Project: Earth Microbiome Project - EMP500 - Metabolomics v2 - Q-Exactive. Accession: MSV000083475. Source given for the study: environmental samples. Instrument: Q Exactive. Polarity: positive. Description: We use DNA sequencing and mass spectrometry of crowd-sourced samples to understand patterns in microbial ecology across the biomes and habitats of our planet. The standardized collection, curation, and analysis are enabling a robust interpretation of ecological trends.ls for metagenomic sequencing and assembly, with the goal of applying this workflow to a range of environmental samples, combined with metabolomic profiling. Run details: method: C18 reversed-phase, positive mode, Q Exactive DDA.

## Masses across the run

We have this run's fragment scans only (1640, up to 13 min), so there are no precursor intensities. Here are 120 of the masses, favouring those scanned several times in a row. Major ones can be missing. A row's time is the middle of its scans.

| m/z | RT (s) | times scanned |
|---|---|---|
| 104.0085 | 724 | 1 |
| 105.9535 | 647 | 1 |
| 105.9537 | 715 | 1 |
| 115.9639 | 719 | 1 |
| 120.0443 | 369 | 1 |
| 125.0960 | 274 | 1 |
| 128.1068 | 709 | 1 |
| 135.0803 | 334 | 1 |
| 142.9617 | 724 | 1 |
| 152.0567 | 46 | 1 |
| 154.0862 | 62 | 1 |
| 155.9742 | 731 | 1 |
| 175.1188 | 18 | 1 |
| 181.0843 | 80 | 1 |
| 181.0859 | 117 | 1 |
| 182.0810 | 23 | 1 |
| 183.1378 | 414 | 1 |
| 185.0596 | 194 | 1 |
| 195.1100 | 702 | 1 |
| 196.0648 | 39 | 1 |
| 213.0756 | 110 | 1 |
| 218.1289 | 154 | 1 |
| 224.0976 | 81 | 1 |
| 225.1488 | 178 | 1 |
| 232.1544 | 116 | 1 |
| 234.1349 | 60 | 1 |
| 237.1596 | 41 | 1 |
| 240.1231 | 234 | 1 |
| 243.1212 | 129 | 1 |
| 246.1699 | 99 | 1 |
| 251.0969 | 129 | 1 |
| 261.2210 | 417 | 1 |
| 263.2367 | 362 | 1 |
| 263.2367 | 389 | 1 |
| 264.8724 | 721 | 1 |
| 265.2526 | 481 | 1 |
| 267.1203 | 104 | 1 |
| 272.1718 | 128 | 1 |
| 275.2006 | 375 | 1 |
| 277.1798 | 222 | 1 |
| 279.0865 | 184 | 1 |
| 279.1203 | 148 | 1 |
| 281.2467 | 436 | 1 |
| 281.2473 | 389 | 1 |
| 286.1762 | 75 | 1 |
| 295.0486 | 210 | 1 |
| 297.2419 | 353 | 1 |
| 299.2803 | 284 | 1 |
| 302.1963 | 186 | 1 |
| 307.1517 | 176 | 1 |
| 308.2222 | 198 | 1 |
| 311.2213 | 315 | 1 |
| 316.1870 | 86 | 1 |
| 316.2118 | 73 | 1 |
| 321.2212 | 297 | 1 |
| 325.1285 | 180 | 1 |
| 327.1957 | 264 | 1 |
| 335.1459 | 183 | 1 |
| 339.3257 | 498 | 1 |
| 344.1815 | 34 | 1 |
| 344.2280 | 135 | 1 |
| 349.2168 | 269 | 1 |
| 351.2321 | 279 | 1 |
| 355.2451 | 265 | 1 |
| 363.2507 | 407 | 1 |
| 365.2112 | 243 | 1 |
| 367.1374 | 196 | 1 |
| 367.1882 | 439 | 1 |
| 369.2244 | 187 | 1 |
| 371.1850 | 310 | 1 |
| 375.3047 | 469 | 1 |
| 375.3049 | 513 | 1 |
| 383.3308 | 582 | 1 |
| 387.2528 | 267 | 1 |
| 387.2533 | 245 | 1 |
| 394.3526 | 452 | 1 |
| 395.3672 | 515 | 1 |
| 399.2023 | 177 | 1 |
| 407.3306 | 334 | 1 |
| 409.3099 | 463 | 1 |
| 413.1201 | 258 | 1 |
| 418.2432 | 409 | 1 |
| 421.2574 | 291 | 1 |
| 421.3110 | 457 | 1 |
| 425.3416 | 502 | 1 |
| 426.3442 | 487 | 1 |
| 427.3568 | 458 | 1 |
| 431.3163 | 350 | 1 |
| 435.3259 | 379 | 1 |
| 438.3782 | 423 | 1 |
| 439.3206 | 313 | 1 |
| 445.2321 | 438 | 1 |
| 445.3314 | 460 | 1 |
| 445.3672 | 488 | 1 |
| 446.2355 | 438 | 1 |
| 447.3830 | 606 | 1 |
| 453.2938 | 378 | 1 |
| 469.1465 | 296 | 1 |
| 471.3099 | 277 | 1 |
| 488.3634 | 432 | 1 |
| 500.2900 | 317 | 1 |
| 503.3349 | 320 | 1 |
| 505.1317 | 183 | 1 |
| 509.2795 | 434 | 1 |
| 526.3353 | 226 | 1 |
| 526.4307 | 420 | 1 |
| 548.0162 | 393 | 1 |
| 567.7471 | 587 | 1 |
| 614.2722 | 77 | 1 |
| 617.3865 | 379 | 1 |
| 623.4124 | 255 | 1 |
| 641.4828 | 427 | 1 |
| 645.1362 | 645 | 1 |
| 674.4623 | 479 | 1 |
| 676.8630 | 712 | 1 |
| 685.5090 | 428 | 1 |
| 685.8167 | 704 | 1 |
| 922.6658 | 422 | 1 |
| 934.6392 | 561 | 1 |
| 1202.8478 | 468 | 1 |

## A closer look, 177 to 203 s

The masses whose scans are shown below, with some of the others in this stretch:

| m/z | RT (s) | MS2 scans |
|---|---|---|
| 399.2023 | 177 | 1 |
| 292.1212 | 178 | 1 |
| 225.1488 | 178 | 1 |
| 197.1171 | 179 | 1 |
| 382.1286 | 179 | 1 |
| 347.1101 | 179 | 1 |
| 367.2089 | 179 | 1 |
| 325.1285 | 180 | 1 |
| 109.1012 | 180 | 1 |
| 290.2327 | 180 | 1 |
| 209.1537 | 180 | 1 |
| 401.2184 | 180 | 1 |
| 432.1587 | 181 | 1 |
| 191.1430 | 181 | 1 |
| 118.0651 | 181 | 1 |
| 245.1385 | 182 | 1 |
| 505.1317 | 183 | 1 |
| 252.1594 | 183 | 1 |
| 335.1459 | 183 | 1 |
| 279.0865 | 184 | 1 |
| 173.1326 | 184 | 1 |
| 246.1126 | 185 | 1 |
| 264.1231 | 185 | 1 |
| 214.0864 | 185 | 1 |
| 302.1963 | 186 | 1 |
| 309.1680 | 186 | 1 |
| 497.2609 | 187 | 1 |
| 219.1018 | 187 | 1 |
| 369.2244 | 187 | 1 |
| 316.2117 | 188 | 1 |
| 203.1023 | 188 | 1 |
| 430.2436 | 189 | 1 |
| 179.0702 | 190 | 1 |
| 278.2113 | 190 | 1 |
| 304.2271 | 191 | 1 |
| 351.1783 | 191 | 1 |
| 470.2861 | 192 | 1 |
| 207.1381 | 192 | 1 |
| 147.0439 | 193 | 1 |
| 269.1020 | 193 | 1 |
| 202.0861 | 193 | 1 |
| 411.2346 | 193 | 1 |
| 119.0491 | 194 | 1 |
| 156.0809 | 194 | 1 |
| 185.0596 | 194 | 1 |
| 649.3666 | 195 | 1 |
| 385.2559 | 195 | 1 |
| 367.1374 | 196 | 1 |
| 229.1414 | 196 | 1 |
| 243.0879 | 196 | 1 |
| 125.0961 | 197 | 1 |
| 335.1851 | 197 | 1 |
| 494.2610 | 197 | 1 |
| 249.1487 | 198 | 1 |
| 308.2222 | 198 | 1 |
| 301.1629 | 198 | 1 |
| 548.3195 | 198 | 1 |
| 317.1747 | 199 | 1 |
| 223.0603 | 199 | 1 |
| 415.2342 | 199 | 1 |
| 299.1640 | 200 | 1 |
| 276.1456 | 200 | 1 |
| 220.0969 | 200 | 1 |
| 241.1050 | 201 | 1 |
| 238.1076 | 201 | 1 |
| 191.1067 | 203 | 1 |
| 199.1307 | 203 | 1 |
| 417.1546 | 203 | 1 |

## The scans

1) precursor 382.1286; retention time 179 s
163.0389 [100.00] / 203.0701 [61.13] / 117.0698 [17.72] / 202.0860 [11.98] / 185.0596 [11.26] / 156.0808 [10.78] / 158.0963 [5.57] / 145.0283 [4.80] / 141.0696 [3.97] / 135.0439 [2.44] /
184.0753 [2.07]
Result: Tentative composition C21H20NO6+. (p = 0.87).
Peaks: 117.0698 C9H9+ | 145.0283 C9H5O2+ | 156.0808 C11H10N+ | 158.0963 C11H12N+ | 163.0389 C9H7O3+ | 185.0596 C12H9O2+ (C9H11NO4 lost) | 202.0860 C12H12NO2+ (C9H8O4 lost) | 203.0701 C12H11O3+ (C9H9NO3 lost)

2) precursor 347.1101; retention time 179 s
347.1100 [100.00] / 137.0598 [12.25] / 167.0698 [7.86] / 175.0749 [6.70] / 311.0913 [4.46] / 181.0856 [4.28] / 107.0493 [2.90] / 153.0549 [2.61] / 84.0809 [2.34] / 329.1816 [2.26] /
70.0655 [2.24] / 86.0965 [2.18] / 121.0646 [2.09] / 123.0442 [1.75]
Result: Low-mass fragments fit 153.0549 C8H9O3+, 137.0598 C8H9O2+, 123.0442 C7H7O2+, 121.0646 C8H9O+, 107.0493 C7H7O+, 86.0965 C5H12N+, 84.0809 C5H10N+, 70.0655 C4H8N+. No formula scored well. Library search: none.

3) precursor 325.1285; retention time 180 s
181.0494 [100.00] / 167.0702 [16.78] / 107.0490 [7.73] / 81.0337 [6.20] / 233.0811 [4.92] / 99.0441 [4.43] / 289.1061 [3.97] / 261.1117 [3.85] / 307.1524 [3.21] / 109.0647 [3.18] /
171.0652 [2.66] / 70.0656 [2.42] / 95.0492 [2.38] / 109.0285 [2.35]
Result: Tentative composition C16H21O7+. (p = 0.77).
Peaks: 81.0337 C5H5O+ | 99.0441 C5H7O2+ | 107.0490 C7H7O+ | 167.0702 C9H11O3+ (C7H10O4 lost) | 181.0494 C9H9O4+ (C7H12O3 lost) | 233.0811 C13H13O4+ (C3H8O3 lost)

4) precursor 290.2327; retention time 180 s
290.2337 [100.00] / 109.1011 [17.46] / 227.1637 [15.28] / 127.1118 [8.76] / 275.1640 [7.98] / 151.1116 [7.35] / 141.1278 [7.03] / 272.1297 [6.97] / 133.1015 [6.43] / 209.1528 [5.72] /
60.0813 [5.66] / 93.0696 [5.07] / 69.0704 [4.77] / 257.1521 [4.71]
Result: Tentative composition C15H32NO4+. A better scan would help confirm this. (p = 0.77).
Peaks: 69.0704 C5H9+ | 93.0696 C7H9+ | 109.1011 C8H13+ | 127.1118 C8H15O+ (C7H17NO3 lost) | 133.1015 C10H13+ | 141.1278 C9H17O+ (C6H15NO3 lost) | 151.1116 C10H15O+ | 209.1528 C13H21O2+ | 227.1637 C13H23O3+ | 290.2337 precursor

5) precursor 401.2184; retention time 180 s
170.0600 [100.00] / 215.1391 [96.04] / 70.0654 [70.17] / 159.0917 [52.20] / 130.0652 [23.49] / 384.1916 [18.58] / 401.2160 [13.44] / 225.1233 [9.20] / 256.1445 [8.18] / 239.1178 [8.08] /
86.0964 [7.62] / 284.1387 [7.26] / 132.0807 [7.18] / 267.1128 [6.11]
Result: Composition C21H29N4O4+; not identified further. (p = 1.00). Likely class: Carboxylic acids and derivatives.
Peaks: 70.0654 C4H8N+ | 86.0964 C5H12N+ | 130.0652 C9H8N+ | 132.0807 C9H10N+ | 159.0917 C10H11N2+ | 170.0600 C11H8NO+ | 215.1391 C10H19N2O3+ (C11H10N2O lost) | 225.1233 C11H17N2O3+ (C10H12N2O lost) | 239.1178 C15H15N2O+ (C6H14N2O3 lost) | 256.1445 C15H18N3O+ (C6H11NO3 lost) | 267.1128 C16H15N2O2+ (C5H14N2O2 lost) | 284.1387 C16H18N3O2+ (C5H11NO2 lost) | 384.1916 C21H26N3O4+ (NH3 lost) | 401.2160 precursor

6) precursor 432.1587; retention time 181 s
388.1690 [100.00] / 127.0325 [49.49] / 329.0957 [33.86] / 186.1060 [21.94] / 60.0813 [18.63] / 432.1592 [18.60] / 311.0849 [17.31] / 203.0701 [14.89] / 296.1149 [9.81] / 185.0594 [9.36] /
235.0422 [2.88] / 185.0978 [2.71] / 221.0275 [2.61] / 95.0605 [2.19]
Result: Losses from the precursor: CO2 to 388.1690. Tentative formulas, best first: C21H26N3O5S+ 0.83. If right, neutral C21H25N3O5S, [M+H]+. Under C21H26N3O5S+: assigned ions: 388.1690 C20H26N3O3S+, 329.0957 C17H17N2O3S+, 311.0849 C17H15N2O2S+, 203.0701 C12H11O3+, 186.1060 C8H16N3S+, 127.0325 C5H7N2S+, 60.0813 C3H10N+. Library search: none.

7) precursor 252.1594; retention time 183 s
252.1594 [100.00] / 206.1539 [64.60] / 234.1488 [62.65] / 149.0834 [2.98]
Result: Ion C14H22NO3+, likely [M+H]+ of C14H21NO3; structure open. (p = 0.93).
Ranked candidates for C14H21NO3 [M+H]+: CC(C)CC(NCCc1ccc(O)cc1)C(=O)O: 0.10 | 8-(5-hydroxy-6-methyl-2-pyridinyl)octanoic acid, Cc1nc(CCCCCCCC(=O)O)ccc1O: 0.06 | 2-[(2-hydroxy-2-phenylethyl)amino]-4-methylpentanoic acid, CC(C)CC(NCC(O)c1ccccc1)C(=O)O: 0.05 | none of these: 0.79
Peaks: 206.1539 C13H20NO+ (CH2O2 lost) | 234.1488 C14H20NO2+ (H2O lost) | 252.1594 precursor

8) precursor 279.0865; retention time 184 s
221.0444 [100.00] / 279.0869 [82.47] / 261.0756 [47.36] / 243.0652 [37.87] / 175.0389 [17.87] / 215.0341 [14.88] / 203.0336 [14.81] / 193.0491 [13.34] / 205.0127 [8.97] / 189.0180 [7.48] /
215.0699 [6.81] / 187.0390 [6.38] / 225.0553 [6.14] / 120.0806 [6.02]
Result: Ion C14H15O6+, likely [M+H]+ of C14H14O6; structure open. (p = 0.82).
Ranked candidates for C14H14O6 [M+H]+: CC(C)(O)C1Oc2c(cc3ccc(=O)oc3c2O)C1O: 0.06 | Citreoisocoumarin, CC(=O)CC(O)Cc1cc2cc(O)cc(O)c2c(=O)o1: 0.05 | none of these: 0.89
Peaks: 175.0389 C10H7O3+ (C4H8O3 lost) | 187.0390 C11H7O3+ (C3H8O3 lost) | 193.0491 C10H9O4+ (C4H6O2 lost) | 203.0336 C11H7O4+ (C3H8O2 lost) | 215.0341 C12H7O4+ | 215.0699 C13H11O3+ (CH2O2 + H2O lost) | 221.0444 C11H9O5+ (C3H6O lost) | 225.0553 C14H9O3+ (3 H2O lost) | 243.0652 C14H11O4+ (2 H2O lost) | 261.0756 C14H13O5+ (H2O lost) | 279.0869 precursor

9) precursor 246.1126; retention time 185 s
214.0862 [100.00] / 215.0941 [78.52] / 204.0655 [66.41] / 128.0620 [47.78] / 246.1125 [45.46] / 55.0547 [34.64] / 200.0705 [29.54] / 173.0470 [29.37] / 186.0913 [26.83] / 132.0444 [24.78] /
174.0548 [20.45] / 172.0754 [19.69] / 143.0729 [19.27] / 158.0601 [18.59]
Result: Tentative composition C14H16NO3+. (p = 0.87).
Peaks: 55.0547 C4H7+ (C10H9NO3 lost) | 128.0620 C10H8+• | 132.0444 C8H6NO+ (C6H10O2 lost) | 143.0729 C10H9N+• | 158.0601 C10H8NO+ (C4H8O2 lost) | 172.0754 C11H10NO+ (C3H6O2 lost) | 173.0470 C10H7NO2+• | 174.0548 C10H8NO2+ (C4H8O lost) | 186.0913 C12H12NO+ (C2H4O2 lost) | 200.0705 C12H10NO2+ (C2H6O lost) | 204.0655 C11H10NO3+ (C3H6 lost) | 214.0862 C13H12NO2+ (CH4O lost) | 215.0941 C13H13NO2+• | 246.1125 precursor

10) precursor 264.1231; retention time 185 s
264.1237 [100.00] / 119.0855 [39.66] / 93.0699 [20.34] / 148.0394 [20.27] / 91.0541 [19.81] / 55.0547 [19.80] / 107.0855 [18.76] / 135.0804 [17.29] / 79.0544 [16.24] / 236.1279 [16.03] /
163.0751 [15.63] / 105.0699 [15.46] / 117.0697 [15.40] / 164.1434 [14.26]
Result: Composition C14H18NO4+; not identified further. (p = 0.99).
Ranked candidates: CC=CC1C=CC(O)C2OC3(C)C(O)C12C(=O)N3OC as [M+H-H2O]+: 0.05 | C=C1C2OC3CC(=O)CC2(C(=O)N1OC)C3C=CC as [M+H]+ (in silico): 0.05 | C=C1C(O)C2(C(=O)N1OC)C(C=CC)C=CC(O)C2O as [M+H-H2O]+: 0.04 | none of these: 0.86
Peaks: 55.0547 C4H7+ | 79.0544 C6H7+ (C8H11NO4 lost) | 91.0541 C7H7+ (C7H11NO4 lost) | 93.0699 C7H9+ (C7H9NO4 lost) | 105.0699 C8H9+ (C6H9NO4 lost) | 107.0855 C8H11+ (C6H7NO4 lost) | 117.0697 C9H9+ (C5H9NO4 lost) | 119.0855 C9H11+ (C5H7NO4 lost) | 135.0804 C9H11O+ (C5H7NO3 lost) | 148.0394 C8H6NO2+ (C6H12O2 lost) | 163.0751 C10H11O2+ (C4H7NO2 lost) | 164.1434 C11H18N+ (C3O4 lost) | 236.1279 C13H18NO3+ (CO lost) | 264.1237 precursor

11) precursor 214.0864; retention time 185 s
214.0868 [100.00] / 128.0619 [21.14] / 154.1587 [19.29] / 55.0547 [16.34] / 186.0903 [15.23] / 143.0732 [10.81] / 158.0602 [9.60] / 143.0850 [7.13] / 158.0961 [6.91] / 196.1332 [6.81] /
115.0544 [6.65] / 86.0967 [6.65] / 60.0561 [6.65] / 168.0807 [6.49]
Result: Tentative composition C13H12NO2+. (p = 0.75).
Peaks: 55.0547 C4H7+ (C9H5NO2 lost) | 115.0544 C9H7+ (C4H5NO2 lost) | 128.0619 C10H8+• | 143.0732 C10H9N+• | 143.0850 C11H11+ (C2HNO2 lost) | 158.0602 C10H8NO+ (C3H4O lost) | 158.0961 C11H12N+ (C2O2 lost) | 168.0807 C12H10N+ (CH2O2 lost) | 186.0903 C12H12NO+ (CO lost) | 214.0868 precursor

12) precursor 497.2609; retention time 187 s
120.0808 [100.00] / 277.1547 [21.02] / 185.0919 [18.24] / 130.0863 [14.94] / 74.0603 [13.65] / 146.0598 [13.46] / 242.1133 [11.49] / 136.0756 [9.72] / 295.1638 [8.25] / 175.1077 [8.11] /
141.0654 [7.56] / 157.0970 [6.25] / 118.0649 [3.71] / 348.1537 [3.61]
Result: Low-mass fragments fit 157.0970 C7H13N2O2+, 141.0654 C6H9N2O2+, 136.0756 C8H10NO+, 130.0863 C6H12NO2+, 120.0808 C8H10N+, 74.0603 C3H8NO+. No formula scored well. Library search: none.

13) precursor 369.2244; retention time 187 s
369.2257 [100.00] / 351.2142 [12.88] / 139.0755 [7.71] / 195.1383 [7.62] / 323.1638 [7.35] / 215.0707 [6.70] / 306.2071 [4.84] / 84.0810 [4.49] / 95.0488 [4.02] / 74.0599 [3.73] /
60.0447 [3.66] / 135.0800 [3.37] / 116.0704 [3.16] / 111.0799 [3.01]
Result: [M+H]+ of C16H28N6O4; a weak lead is H-arg-pro-pro-oh sulfate salt, NC(N)=NCCCC(N)C(=O)N1CCCC1C(=O)N1CCCC1C(=O)O or something close to it. (p = 0.68). Likely class: Polypeptides. A better scan would help confirm this.
Peaks: 60.0447 C2H6NO+ | 74.0599 C3H8NO+ | 84.0810 C5H10N+ | 95.0488 C6H7O+ | 111.0799 C7H11O+ | 116.0704 C5H10NO2+ | 135.0800 C9H11O+ | 139.0755 C8H11O2+ | 195.1383 C12H19O2+ (C4H10N6O2 lost) | 351.2142 C16H27N6O3+ (H2O lost) | 369.2257 precursor

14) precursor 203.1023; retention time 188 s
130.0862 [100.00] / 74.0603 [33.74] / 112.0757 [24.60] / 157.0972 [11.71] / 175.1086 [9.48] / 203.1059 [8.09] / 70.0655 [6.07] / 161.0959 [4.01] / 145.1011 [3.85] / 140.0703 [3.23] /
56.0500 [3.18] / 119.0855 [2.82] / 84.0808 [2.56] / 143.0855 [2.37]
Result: Ion C8H15N2O4+, likely [M+H]+ of C8H14N2O4; structure open. (p = 0.80). Likely class: Carboxylic acids and derivatives.
Peaks: 70.0655 C4H8N+ (C4H7NO4 lost) | 74.0603 C3H8NO+ (C5H7NO3 lost) | 112.0757 C6H10NO+ (C2H5NO3 lost) | 130.0862 C6H12NO2+ (C2H3NO2 lost) | 157.0972 C7H13N2O2+ (CH2O2 lost)

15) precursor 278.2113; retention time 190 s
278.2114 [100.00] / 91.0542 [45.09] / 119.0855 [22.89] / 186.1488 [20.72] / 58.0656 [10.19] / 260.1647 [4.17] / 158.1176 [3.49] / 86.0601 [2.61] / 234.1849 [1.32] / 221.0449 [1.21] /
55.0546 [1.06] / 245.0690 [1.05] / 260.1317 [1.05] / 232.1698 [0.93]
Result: Composition C17H28NO2+; not identified further. (p = 0.99).
Ranked candidates for C17H28NO2 [M]+: C[N+](C)(CCCCCCCC(=O)O)Cc1ccccc1 (in silico): 0.17 | none of these: 0.83
Peaks: 58.0656 C3H8N+ | 86.0601 C4H8NO+ (C13H20O lost) | 91.0542 C7H7+ (C10H21NO2 lost) | 119.0855 C9H11+ (C8H17NO2 lost) | 158.1176 C8H16NO2+ (C9H12 lost) | 186.1488 C10H20NO2+ (C7H8 lost) | 278.2114 precursor

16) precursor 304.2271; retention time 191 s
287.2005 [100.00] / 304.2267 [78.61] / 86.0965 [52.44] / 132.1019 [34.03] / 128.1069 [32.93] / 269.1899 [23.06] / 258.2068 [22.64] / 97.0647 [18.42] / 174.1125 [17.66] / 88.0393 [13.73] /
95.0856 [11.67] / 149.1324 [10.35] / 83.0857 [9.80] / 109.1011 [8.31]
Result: Composition C19H30NO2+; not identified further. (p = 0.98).
Peaks: 83.0857 C6H11+ | 86.0965 C5H12N+ | 88.0393 C3H6NO2+ | 95.0856 C7H11+ | 97.0647 C6H9O+ | 109.1011 C8H13+ (C11H17NO2 lost) | 128.1069 C7H14NO+ (C12H16O lost) | 132.1019 C6H14NO2+ (C13H16 lost) | 149.1324 C11H17+ (C8H13NO2 lost) | 269.1899 C19H25O+ (H2O + NH3 lost) | 287.2005 C19H27O2+ (NH3 lost) | 304.2267 precursor

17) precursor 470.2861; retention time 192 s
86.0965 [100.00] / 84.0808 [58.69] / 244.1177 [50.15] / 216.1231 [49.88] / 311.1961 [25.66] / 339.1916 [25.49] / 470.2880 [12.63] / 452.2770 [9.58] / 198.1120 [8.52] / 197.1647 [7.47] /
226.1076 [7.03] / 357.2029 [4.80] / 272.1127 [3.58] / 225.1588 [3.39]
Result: Tentative composition C23H40N3O7+. (p = 0.70).
Peaks: 84.0808 C5H10N+ | 86.0965 C5H12N+ | 197.1647 C11H21N2O+ | 198.1120 C10H16NO3+ | 216.1231 C10H18NO4+ | 226.1076 C11H16NO4+ | 244.1177 C11H18NO5+ | 311.1961 C16H27N2O4+ (C7H13NO3 lost) | 339.1916 C17H27N2O5+ (C6H13NO2 lost) | 357.2029 C17H29N2O6+ (C6H11NO lost) | 470.2880 precursor

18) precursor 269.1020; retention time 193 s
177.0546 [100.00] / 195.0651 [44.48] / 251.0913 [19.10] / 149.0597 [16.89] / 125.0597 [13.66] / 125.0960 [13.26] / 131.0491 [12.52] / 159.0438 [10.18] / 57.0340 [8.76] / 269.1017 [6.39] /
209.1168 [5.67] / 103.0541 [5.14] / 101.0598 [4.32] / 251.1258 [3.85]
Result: Ion C13H17O6+, likely [M+H]+ of C13H16O6; structure open. (p = 0.82).
Peaks: 57.0340 C3H5O+ | 101.0598 C5H9O2+ (C8H8O4 lost) | 103.0541 C8H7+ (C5H10O6 lost) | 125.0597 C7H9O2+ (C6H8O4 lost) | 125.0960 C8H13O+ (C5H4O5 lost) | 131.0491 C9H7O+ (C4H10O5 lost) | 149.0597 C9H9O2+ (C4H8O4 lost) | 159.0438 C10H7O2+ | 177.0546 C10H9O3+ (C3H8O3 lost) | 195.0651 C10H11O4+ (C3H6O2 lost) | 251.0913 C13H15O5+ (H2O lost) | 269.1017 precursor

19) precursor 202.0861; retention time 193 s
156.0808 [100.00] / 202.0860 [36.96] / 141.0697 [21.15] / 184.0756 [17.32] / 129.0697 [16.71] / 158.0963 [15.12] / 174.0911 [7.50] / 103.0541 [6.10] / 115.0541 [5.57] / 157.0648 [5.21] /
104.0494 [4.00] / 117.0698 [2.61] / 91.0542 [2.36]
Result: Ion C12H12NO2+, likely [M+H]+ of C12H11NO2; structure open. (p = 0.90).
Peaks: 103.0541 C8H7+ (C4H5NO2 lost) | 115.0541 C9H7+ (C3H5NO2 lost) | 129.0697 C10H9+ (C2H3NO2 lost) | 141.0697 C11H9+ (CH3NO2 lost) | 156.0808 C11H10N+ (CH2O2 lost) | 157.0648 C11H9O+ (CH3NO lost) | 158.0963 C11H12N+ (CO2 lost) | 174.0911 C11H12NO+ (CO lost) | 184.0756 C12H10NO+ (H2O lost) | 202.0860 precursor

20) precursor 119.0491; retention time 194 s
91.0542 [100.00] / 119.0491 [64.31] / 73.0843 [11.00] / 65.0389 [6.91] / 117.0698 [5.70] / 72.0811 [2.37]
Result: Composition C8H7O+; not identified further. Possibly formed in the source. (p = 0.99).
Peaks: 65.0389 C5H5+ (C3H2O lost) | 91.0542 C7H7+ (CO lost) | 119.0491 precursor

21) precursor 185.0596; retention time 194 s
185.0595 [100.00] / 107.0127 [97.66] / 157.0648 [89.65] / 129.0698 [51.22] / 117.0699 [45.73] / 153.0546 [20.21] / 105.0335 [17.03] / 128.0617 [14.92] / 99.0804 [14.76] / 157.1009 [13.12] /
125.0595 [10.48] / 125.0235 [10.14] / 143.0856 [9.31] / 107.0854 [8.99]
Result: Composition C12H9O2+; not identified further. (p = 0.98).
Peaks: 105.0335 C7H5O+ (C5H4O lost) | 128.0617 C10H8+• | 129.0698 C10H9+ (C2O2 lost) | 157.0648 C11H9O+ (CO lost) | 185.0595 precursor

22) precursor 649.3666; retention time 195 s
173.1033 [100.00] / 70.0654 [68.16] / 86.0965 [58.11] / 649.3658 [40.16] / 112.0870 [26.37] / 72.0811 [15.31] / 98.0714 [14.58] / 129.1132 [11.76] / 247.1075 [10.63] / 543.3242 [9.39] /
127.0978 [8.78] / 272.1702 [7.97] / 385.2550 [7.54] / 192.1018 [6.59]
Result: Low-mass fragments fit 173.1033 C6H13N4O2+, 129.1132 C5H13N4+, 127.0978 C5H11N4+, 112.0870 C5H10N3+, 98.0714 C4H8N3+, 86.0965 C5H12N+, 72.0811 C4H10N+, 70.0654 C4H8N+. No formula scored well. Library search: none.

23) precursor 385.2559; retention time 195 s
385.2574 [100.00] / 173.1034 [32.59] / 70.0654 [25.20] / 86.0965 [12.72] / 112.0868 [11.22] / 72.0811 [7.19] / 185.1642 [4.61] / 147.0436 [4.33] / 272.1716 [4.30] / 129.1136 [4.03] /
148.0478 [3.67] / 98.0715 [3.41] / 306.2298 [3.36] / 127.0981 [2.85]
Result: Ion C17H33N6O4+, likely [M+H]+ of C17H32N6O4; structure open. A better scan would help confirm this. (p = 0.76).
Peaks: 70.0654 C4H8N+ | 72.0811 C4H10N+ | 86.0965 C5H12N+ | 98.0715 C4H8N3+ | 112.0868 C5H10N3+ | 127.0981 C5H11N4+ | 129.1136 C5H13N4+ | 147.0436 C9H7O2+ | 173.1034 C6H13N4O2+ | 185.1642 C10H21N2O+ | 272.1716 C11H22N5O3+ (C6H11NO lost) | 385.2574 precursor

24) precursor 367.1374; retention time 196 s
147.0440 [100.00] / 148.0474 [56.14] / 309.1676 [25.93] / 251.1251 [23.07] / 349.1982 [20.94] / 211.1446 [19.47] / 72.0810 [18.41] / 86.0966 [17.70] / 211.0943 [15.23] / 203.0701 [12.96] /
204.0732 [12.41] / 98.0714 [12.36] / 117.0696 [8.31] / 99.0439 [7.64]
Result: Low-mass fragments fit 117.0696 C9H9+, 99.0439 C5H7O2+, 98.0714 C4H8N3+, 86.0966 C5H12N+, 72.0810 C4H10N+. No formula scored well. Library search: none.

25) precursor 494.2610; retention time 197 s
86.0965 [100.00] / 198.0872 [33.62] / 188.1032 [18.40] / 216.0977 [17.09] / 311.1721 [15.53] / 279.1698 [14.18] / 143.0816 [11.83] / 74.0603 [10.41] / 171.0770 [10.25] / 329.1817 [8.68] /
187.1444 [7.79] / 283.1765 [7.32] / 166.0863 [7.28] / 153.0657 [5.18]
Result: Low-mass fragments fit 166.0863 C9H12NO2+, 153.0657 C7H9N2O2+, 143.0816 C6H11N2O2+, 86.0965 C5H12N+, 74.0603 C3H8NO+. Tentative formulas, best first: C23H36N5O7+ 0.12. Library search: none.

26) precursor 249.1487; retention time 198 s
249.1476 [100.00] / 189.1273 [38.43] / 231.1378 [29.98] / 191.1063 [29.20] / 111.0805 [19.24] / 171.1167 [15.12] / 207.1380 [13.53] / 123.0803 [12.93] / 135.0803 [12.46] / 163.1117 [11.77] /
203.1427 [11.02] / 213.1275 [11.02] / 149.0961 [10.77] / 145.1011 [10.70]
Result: Composition C15H21O3+; not identified further. (p = 1.00).
Peaks: 111.0805 C7H11O+ (C8H10O2 lost) | 123.0803 C8H11O+ (C7H10O2 lost) | 135.0803 C9H11O+ (C6H10O2 lost) | 145.1011 C11H13+ (C4H8O3 lost) | 149.0961 C10H13O+ (C5H8O2 lost) | 163.1117 C11H15O+ (C4H6O2 lost) | 171.1167 C13H15+ (C2H6O3 lost) | 189.1273 C13H17O+ (C2H4O2 lost) | 191.1063 C12H15O2+ (C3H6O lost) | 203.1427 C14H19O+ (CH2O2 lost) | 207.1380 C13H19O2+ (C2H2O lost) | 213.1275 C15H17O+ (2 H2O lost) | 231.1378 C15H19O2+ (H2O lost) | 249.1476 precursor

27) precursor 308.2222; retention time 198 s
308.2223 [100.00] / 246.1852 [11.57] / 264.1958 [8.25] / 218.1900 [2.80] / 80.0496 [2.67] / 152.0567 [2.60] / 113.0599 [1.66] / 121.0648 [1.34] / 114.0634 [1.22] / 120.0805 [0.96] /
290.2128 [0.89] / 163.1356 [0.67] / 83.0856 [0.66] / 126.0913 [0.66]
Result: Composition C18H30NO3+; not identified further. (p = 0.92).
Peaks: 80.0496 C5H6N+ | 83.0856 C6H11+ | 113.0599 C6H9O2+ (C12H21NO lost) | 120.0805 C8H10N+ (C10H20O3 lost) | 121.0648 C8H9O+ (C10H21NO2 lost) | 126.0913 C7H12NO+ (C11H18O2 lost) | 218.1900 C15H24N+ (C3H6O3 lost) | 246.1852 C16H24NO+ (C2H6O2 lost) | 264.1958 C16H26NO2+ (C2H4O lost) | 308.2223 precursor

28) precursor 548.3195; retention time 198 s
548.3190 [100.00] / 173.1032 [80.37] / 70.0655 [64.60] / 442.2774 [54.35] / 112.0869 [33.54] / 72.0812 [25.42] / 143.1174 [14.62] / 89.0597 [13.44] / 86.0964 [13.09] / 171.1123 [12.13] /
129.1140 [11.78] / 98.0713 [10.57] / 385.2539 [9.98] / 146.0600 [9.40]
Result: Low-mass fragments fit 173.1032 C6H13N4O2+, 171.1123 C8H15N2O2+, 143.1174 C7H15N2O+, 112.0869 C5H10N3+, 98.0713 C4H8N3+, 89.0597 C4H9O2+, 86.0964 C5H12N+, 72.0812 C4H10N+, 70.0655 C4H8N+. No formula scored well. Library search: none.

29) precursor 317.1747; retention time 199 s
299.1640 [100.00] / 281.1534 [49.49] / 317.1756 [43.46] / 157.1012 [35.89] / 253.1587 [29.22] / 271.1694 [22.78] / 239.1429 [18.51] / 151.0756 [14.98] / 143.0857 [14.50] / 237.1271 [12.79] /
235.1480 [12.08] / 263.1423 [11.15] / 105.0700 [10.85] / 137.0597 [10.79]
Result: Composition C19H25O4+; not identified further. (p = 1.00).
Peaks: 105.0700 C8H9+ | 137.0597 C8H9O2+ (C11H16O2 lost) | 143.0857 C11H11+ (C8H14O4 lost) | 151.0756 C9H11O2+ (C10H14O2 lost) | 157.1012 C12H13+ (C7H12O4 lost) | 235.1480 C18H19+ | 237.1271 C17H17O+ | 239.1429 C17H19O+ (C2H6O3 lost) | 253.1587 C18H21O+ (CH2O2 + H2O lost) | 263.1423 C19H19O+ (3 H2O lost) | 271.1694 C18H23O2+ (CH2O2 lost) | 281.1534 C19H21O2+ (2 H2O lost) | 299.1640 C19H23O3+ (H2O lost) | 317.1756 precursor

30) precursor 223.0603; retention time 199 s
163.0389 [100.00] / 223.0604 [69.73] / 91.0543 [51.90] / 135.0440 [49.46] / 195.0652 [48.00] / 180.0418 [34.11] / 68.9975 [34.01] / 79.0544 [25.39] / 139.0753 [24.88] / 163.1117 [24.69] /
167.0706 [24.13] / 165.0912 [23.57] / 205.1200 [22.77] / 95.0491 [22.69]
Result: Losses from the precursor: CO to 195.0652, C2H4O2 to 163.0389. Low-mass fragments fit 167.0706 C9H11O3+, 95.0491 C6H7O+, 91.0543 C7H7+, 79.0544 C6H7+. No formula scored well. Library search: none.

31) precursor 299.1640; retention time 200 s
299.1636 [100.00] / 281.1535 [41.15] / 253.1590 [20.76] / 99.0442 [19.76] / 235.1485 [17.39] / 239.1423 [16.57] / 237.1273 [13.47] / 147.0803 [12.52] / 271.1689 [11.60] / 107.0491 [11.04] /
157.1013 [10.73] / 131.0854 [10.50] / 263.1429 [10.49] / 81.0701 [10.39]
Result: Composition C19H23O3+; not identified further. (p = 0.99).
Peaks: 81.0701 C6H9+ | 99.0442 C5H7O2+ | 107.0491 C7H7O+ (C12H16O2 lost) | 131.0854 C10H11+ (C9H12O3 lost) | 147.0803 C10H11O+ (C9H12O2 lost) | 157.1013 C12H13+ (C7H10O3 lost) | 235.1485 C18H19+ (CH2O2 + H2O lost) | 237.1273 C17H17O+ (C2H6O2 lost) | 239.1423 C17H19O+ (C2H4O2 lost) | 253.1590 C18H21O+ (CH2O2 lost) | 263.1429 C19H19O+ (2 H2O lost) | 271.1689 C18H23O2+ (CO lost) | 281.1535 C19H21O2+ (H2O lost) | 299.1636 precursor

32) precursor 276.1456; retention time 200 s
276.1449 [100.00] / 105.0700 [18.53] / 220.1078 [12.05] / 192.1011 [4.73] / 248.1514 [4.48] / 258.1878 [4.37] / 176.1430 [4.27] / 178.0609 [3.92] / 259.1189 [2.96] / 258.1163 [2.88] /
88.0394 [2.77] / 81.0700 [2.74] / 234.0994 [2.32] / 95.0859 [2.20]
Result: Ion C13H18N5O2+, likely [M+H]+ of C13H17N5O2; structure open. A better scan would help confirm this. (p = 0.89).
Peaks: 81.0700 C6H9+ (C7H9N5O2 lost) | 88.0394 C3H6NO2+ (C10H12N4 lost) | 95.0859 C7H11+ (C6H7N5O2 lost) | 105.0700 C8H9+ (C5H9N5O2 lost) | 178.0609 C8H8N3O2+ (C5H10N2 lost) | 192.1011 C11H14NO2+ (C2H4N4 lost) | 220.1078 C11H14N3O2+ (C2H4N2 lost) | 259.1189 C13H15N4O2+ (NH3 lost) | 276.1449 precursor

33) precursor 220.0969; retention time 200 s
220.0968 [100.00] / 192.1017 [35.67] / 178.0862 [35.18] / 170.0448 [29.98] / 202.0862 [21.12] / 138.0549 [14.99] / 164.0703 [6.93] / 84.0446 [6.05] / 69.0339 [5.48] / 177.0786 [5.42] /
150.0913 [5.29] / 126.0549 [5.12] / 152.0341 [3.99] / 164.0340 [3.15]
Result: Composition C12H14NO3+; not identified further. (p = 0.94).
Peaks: 69.0339 C4H5O+ (C8H9NO2 lost) | 84.0446 C4H6NO+ (C8H8O2 lost) | 126.0549 C6H8NO2+ (C6H6O lost) | 138.0549 C7H8NO2+ (C5H6O lost) | 150.0913 C9H12NO+ (C3H2O2 lost) | 152.0341 C7H6NO3+ (C5H8 lost) | 164.0340 C8H6NO3+ (C4H8 lost) | 164.0703 C9H10NO2+ (C3H4O lost) | 177.0786 C10H11NO2+• | 178.0862 C10H12NO2+ (C2H2O lost) | 192.1017 C11H14NO2+ (CO lost) | 202.0862 C12H12NO2+ (H2O lost) | 220.0968 precursor

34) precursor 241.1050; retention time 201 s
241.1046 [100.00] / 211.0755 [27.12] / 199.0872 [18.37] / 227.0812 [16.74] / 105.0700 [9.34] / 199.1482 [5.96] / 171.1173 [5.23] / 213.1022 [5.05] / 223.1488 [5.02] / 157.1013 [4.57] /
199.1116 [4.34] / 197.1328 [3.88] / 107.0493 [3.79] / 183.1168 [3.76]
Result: Low-mass fragments fit 157.1013 C12H13+, 105.0700 C8H9+. No formula scored well. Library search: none.

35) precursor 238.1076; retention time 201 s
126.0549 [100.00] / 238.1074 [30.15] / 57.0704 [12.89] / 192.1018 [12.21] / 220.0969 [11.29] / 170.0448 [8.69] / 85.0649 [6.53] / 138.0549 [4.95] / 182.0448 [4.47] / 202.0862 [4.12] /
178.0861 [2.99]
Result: Ion C12H16NO4+, likely [M+H]+ of C12H15NO4; structure open. (p = 0.85).
Ranked candidates for C12H15NO4 [M+H]+: CC1=CC(=O)C2(OC2C(=O)CC(C)C)C(=O)N1: 0.41 | Fruit rot toxin A, CCC(C)C(=O)C1OC12C(=O)C=C(C)N=C2O: 0.14 | Isoflavipucine, Cc1cc2c(c(O)n1)OC(C(=O)CC(C)C)O2: 0.08 | none of these: 0.37
Peaks: 57.0704 C4H9+ (C8H7NO4 lost) | 85.0649 C5H9O+ (C7H7NO3 lost) | 126.0549 C6H8NO2+ (C6H8O2 lost) | 138.0549 C7H8NO2+ (C5H8O2 lost) | 170.0448 C7H8NO4+ (C5H8 lost) | 182.0448 C8H8NO4+ (C4H8 lost) | 192.1018 C11H14NO2+ (CH2O2 lost) | 202.0862 C12H12NO2+ (2 H2O lost) | 220.0969 C12H14NO3+ (H2O lost) | 238.1074 precursor

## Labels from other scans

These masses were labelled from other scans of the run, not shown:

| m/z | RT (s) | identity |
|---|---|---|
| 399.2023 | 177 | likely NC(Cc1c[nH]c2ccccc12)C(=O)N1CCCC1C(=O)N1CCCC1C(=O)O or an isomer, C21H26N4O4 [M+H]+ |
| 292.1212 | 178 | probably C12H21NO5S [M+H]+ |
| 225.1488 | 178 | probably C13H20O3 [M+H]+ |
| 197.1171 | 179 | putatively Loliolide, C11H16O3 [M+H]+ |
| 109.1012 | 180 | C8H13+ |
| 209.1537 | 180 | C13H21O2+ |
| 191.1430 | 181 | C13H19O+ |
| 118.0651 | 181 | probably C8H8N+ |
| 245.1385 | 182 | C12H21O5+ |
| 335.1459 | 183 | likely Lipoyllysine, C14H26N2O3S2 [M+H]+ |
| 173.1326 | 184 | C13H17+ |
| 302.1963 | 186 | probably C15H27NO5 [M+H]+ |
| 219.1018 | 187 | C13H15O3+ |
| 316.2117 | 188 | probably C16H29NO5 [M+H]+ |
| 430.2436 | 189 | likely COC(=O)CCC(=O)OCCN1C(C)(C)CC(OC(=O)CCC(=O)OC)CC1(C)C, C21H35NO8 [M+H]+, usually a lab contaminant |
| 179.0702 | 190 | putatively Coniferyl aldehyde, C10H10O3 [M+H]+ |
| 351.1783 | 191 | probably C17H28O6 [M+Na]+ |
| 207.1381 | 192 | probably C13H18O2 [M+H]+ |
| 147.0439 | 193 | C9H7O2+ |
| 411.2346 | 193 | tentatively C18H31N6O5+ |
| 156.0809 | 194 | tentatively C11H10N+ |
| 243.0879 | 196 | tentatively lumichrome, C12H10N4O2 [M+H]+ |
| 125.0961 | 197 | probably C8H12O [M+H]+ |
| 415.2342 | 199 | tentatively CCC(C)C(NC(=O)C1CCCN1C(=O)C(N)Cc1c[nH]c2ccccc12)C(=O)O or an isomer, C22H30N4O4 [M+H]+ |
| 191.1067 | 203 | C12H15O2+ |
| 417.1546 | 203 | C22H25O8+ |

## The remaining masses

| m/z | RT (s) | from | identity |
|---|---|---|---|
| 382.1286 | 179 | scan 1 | tentatively C21H20NO6+ |
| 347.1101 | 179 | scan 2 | unknown |
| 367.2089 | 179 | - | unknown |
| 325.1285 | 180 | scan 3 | tentatively C16H21O7+ |
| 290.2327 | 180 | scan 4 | tentatively C15H32NO4+ |
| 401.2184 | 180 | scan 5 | C21H29N4O4+ |
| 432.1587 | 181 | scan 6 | unknown |
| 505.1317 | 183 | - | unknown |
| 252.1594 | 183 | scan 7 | probably C14H21NO3 [M+H]+ |
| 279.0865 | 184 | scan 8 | probably C14H14O6 [M+H]+ |
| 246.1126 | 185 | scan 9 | tentatively C14H16NO3+ |
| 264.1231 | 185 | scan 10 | C14H18NO4+ |
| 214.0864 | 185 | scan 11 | tentatively C13H12NO2+ |
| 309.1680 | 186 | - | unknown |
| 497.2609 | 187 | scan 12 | unknown |
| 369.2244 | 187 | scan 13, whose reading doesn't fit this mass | unknown |
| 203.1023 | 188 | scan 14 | probably C8H14N2O4 [M+H]+ |
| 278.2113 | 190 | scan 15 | C17H28NO2+ |
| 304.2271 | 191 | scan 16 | C19H30NO2+ |
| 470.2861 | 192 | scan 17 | tentatively C23H40N3O7+ |
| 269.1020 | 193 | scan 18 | probably C13H16O6 [M+H]+ |
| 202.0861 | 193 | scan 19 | probably C12H11NO2 [M+H]+ |
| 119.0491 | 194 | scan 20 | C8H7O+ |
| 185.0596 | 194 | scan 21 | C12H9O2+ |
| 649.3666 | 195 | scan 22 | unknown |
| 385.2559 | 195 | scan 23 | probably C17H32N6O4 [M+H]+ |
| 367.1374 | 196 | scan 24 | unknown |
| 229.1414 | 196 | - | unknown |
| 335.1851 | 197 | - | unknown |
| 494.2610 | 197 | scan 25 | unknown |
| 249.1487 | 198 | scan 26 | C15H21O3+ |
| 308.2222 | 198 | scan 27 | C18H30NO3+ |
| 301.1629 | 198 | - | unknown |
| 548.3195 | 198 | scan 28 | unknown |
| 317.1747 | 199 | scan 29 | C19H25O4+ |
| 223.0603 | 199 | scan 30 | unknown |
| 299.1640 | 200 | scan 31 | C19H23O3+ |
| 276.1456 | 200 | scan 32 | probably C13H17N5O2 [M+H]+ |
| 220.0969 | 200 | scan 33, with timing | probably [M+H-H2O]+ of the molecule that gives 238.1076 (C12H15NO4) |
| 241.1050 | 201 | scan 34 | unknown |
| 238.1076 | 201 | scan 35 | probably C12H15NO4 [M+H]+ |
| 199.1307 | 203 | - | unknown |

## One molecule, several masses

- At 201 s, 2 masses probably come from one molecule, C12H15NO4: 238.1076 [M+H]+ and 220.0969 [M+H-H2O]+.